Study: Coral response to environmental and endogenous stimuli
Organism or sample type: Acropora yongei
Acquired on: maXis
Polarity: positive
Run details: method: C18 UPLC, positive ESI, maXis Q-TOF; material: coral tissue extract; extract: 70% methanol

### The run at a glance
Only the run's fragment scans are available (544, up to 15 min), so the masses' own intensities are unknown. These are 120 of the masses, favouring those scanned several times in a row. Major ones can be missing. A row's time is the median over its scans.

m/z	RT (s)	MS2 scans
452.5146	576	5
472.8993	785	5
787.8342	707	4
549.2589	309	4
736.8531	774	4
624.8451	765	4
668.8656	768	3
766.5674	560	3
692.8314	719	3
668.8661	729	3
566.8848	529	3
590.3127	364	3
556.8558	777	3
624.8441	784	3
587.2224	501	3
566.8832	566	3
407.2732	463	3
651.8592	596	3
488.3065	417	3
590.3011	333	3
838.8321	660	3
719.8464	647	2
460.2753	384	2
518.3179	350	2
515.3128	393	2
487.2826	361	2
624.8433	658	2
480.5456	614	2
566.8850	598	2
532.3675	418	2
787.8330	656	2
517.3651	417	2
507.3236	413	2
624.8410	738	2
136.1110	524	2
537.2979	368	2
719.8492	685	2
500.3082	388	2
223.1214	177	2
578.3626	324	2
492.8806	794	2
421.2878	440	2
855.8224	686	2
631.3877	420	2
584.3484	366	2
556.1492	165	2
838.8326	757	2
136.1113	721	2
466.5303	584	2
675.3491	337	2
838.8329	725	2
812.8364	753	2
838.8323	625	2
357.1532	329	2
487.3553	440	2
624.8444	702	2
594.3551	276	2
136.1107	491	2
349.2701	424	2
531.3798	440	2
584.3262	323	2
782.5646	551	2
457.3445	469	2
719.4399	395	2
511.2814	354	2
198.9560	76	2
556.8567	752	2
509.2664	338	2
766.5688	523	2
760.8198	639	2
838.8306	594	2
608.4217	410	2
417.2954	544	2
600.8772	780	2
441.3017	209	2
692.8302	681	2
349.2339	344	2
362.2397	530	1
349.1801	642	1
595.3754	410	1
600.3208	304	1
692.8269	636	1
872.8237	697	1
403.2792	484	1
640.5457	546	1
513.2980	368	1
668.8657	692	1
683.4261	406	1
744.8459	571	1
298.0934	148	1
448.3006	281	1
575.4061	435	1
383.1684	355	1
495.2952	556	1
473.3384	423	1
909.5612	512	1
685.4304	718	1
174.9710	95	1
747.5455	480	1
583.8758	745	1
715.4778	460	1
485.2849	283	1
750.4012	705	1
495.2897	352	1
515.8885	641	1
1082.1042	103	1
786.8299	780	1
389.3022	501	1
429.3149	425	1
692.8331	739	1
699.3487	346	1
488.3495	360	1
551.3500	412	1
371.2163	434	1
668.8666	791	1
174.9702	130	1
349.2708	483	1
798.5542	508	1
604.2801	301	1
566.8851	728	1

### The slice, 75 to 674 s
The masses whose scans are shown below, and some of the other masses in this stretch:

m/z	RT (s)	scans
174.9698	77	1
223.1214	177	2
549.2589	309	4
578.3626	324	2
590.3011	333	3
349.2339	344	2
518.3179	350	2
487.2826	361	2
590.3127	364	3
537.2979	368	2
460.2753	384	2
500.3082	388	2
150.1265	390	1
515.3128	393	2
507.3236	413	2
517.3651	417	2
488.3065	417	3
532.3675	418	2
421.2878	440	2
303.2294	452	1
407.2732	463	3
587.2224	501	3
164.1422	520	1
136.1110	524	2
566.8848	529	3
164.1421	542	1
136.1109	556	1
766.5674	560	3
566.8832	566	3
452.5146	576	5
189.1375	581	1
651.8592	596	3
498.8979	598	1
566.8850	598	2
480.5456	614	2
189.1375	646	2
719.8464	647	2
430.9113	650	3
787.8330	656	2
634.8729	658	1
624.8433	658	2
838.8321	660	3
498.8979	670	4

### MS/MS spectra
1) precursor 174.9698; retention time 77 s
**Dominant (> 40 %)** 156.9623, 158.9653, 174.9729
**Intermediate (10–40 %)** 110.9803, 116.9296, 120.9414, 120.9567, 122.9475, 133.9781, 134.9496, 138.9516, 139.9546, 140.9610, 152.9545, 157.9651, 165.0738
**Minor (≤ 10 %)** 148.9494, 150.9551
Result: Likely inorganic or metal-containing ion.

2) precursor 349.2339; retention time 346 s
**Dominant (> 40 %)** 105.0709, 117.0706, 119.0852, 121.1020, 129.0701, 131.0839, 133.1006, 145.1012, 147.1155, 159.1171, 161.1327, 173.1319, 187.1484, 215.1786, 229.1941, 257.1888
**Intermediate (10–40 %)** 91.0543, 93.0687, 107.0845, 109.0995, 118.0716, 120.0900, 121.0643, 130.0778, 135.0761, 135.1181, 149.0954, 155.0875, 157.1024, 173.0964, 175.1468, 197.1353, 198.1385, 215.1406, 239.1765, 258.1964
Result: Ion formula C21H33O4+; adduct and structure open.
Peak assignments:
- m/z 91.0543 C7H7+
- m/z 93.0687 C7H9+
- m/z 105.0709 C8H9+
- m/z 107.0845 C8H11+
- m/z 109.0995 C8H13+
- m/z 117.0706 C9H9+
- m/z 119.0852 C9H11+
- m/z 121.0643 C8H9O+
- m/z 121.1020 C9H13+
- m/z 129.0701 C10H9+
- m/z 131.0839 C10H11+
- m/z 133.1006 C10H13+
- m/z 135.1181 C10H15+
- m/z 145.1012 C11H13+
- m/z 147.1155 C11H15+
- m/z 149.0954 C10H13O+
- m/z 157.1024 C12H13+
- m/z 159.1171 C12H15+
- m/z 161.1327 C12H17+
- m/z 173.0964 C12H13O+
- m/z 173.1319 C13H17+
- m/z 175.1468 C13H19+
- m/z 187.1484 C14H19+
- m/z 215.1406 C15H19O+
- m/z 215.1786 C16H23+
- m/z 229.1941 C17H25+
- m/z 239.1765 C18H23+
- m/z 257.1888 C18H25O+

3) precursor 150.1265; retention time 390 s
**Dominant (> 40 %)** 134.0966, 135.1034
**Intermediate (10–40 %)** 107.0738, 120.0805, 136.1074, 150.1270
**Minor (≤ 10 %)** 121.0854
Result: Ion formula C10H16N+; adduct and structure open. Likely class: Pyridines and derivatives.
Peak assignments:
- m/z 120.0805 C8H10N+
- m/z 134.0966 C9H12N+
- m/z 150.1270 precursor

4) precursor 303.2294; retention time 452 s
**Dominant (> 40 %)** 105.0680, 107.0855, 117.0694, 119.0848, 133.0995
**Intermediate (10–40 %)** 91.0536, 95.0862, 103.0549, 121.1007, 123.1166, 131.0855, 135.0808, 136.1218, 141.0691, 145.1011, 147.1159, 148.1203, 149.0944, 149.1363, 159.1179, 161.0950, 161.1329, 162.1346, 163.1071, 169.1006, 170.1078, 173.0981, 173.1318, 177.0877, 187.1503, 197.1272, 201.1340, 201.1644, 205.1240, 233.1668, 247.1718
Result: Ion formula C20H31O2+; adduct and structure open.
Peak assignments:
- m/z 91.0536 C7H7+
- m/z 95.0862 C7H11+
- m/z 103.0549 C8H7+
- m/z 105.0680 C8H9+
- m/z 107.0855 C8H11+
- m/z 117.0694 C9H9+
- m/z 119.0848 C9H11+
- m/z 121.1007 C9H13+
- m/z 123.1166 C9H15+
- m/z 131.0855 C10H11+
- m/z 133.0995 C10H13+
- m/z 135.0808 C9H11O+
- m/z 141.0691 C11H9+
- m/z 145.1011 C11H13+
- m/z 147.1159 C11H15+
- m/z 149.0944 C10H13O+
- m/z 159.1179 C12H15+
- m/z 161.0950 C11H13O+
- m/z 161.1329 C12H17+
- m/z 173.0981 C12H13O+
- m/z 173.1318 C13H17+
- m/z 187.1503 C14H19+
- m/z 201.1644 C15H21+
- m/z 205.1240 C13H17O2+
- m/z 247.1718 C16H23O2+

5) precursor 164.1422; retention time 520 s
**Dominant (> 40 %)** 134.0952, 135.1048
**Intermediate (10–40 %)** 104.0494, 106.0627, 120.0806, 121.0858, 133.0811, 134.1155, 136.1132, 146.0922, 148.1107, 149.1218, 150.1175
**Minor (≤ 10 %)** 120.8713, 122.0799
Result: Ion C11H18N+, likely [M+H]+ of C11H17N; structure open.
Peak assignments:
- m/z 120.0806 C8H10N+
- m/z 134.0952 C9H12N+
- m/z 136.1132 C9H14N+
- m/z 148.1107 C10H14N+

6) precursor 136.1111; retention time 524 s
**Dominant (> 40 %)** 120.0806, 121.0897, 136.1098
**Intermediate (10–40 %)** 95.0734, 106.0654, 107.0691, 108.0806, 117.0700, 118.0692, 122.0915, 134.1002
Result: Ion formula C9H14N+; adduct and structure open.
Peak assignments:
- m/z 106.0654 C7H8N+
- m/z 108.0806 C7H10N+
- m/z 120.0806 C8H10N+

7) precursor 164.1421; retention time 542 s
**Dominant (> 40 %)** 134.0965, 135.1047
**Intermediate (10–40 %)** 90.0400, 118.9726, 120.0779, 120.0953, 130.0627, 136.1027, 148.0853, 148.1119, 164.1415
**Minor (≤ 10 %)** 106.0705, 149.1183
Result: Ion C11H18N+, likely [M+H]+ of C11H17N; structure open. Likely class: Pyridines and derivatives.
Peak assignments:
- m/z 134.0965 C9H12N+
- m/z 148.1119 C10H14N+
- m/z 164.1415 precursor

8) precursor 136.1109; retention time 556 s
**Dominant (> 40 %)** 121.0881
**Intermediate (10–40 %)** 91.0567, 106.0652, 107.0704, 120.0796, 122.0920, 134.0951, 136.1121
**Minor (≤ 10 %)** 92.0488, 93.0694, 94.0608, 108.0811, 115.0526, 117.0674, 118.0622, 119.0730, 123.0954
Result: Ion formula C9H14N+; adduct and structure open. Likely class: Pyridines and derivatives.
Peak assignments:
- m/z 92.0488 C6H6N+
- m/z 93.0694 C7H9+
- m/z 106.0652 C7H8N+
- m/z 108.0811 C7H10N+
- m/z 120.0796 C8H10N+
- m/z 136.1121 precursor

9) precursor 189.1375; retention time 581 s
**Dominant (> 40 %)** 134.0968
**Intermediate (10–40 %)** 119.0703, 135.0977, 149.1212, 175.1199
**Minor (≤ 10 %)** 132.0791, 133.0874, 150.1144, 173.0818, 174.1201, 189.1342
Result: Ion formula C12H17N2+; adduct and structure open.
Peak assignments:
- m/z 132.0791 C9H10N+
- m/z 134.0968 C9H12N+

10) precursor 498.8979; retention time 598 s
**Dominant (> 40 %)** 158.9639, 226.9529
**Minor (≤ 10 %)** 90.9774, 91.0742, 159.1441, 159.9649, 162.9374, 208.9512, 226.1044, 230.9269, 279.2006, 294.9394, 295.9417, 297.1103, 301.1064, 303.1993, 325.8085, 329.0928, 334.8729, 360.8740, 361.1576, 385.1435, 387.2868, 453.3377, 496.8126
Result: Likely salt cluster ion. This scan alone may not settle the call.

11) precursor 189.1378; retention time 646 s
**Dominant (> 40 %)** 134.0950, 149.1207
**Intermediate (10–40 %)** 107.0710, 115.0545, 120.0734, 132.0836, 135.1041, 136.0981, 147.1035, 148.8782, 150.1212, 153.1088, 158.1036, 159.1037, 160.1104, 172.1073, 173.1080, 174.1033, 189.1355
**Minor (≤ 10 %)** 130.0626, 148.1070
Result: Tentative composition C12H17N2+. This scan alone may not settle the call.
Peak assignments:
- m/z 115.0545 C9H7+
- m/z 134.0950 C9H12N+
- m/z 160.1104 C11H14N+
- m/z 173.1080 C11H13N2+

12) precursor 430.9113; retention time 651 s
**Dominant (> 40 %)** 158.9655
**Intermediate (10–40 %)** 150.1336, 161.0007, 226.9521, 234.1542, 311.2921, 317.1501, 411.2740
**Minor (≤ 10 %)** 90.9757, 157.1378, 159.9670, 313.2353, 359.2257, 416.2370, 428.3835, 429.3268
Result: Likely salt cluster ion. This scan alone may not settle the call.

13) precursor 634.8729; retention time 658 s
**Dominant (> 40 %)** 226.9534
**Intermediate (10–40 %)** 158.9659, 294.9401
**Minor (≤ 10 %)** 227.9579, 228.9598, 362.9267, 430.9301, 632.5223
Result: Likely salt cluster ion.

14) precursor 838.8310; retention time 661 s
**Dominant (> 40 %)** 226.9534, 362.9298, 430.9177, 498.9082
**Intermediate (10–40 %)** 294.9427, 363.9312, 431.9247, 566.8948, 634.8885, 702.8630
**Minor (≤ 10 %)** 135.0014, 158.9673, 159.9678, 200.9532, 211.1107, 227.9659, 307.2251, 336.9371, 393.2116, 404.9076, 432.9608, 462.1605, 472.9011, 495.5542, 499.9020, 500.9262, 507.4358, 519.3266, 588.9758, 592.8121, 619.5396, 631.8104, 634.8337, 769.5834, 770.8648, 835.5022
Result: Likely salt cluster ion: C9H8O17F12P2Na7+. This scan alone may not settle the call.

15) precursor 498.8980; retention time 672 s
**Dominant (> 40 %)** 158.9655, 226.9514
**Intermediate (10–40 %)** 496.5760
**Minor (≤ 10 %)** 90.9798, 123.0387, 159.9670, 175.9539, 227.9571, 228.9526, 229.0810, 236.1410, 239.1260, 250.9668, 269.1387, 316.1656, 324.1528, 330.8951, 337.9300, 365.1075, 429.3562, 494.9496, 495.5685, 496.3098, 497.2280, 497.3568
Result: Likely salt cluster ion. This scan alone may not settle the call.

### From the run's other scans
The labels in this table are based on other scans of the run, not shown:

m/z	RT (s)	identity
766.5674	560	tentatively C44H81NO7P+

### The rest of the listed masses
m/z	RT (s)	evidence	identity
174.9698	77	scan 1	probably an inorganic or metal-containing ion
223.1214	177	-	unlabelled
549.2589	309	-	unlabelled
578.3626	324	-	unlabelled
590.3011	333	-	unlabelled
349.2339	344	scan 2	C21H33O4+
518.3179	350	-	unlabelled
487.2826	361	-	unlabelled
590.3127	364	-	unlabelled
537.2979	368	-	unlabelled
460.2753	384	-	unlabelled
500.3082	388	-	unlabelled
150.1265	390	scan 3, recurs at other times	C10H16N+ (perhaps background, or a peak's tail)
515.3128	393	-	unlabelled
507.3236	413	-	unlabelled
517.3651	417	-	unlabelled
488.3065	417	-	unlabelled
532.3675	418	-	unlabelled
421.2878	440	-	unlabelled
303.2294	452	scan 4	C20H31O2+
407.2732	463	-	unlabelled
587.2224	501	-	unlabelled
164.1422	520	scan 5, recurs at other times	probably C11H17N [M+H]+ (perhaps background, or a peak's tail)
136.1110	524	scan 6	C9H14N+
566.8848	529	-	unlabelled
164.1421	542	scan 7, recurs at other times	probably C11H17N [M+H]+ (perhaps background, or a peak's tail)
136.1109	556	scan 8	C9H14N+
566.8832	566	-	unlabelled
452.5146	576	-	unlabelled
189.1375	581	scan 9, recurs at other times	C12H17N2+ (perhaps background, or a peak's tail)
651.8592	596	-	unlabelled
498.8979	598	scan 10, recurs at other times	probably a salt cluster ion (perhaps background, or a peak's tail)
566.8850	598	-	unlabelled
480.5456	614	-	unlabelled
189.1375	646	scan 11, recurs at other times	tentatively C12H17N2+ (perhaps background, or a peak's tail)
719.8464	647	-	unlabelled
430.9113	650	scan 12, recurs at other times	probably a salt cluster ion (perhaps background, or a peak's tail)
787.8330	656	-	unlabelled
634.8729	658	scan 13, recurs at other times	probably a salt cluster ion (perhaps background, or a peak's tail)
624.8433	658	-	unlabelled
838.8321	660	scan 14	probably a salt cluster ion
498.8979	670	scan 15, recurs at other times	probably a salt cluster ion (perhaps background, or a peak's tail)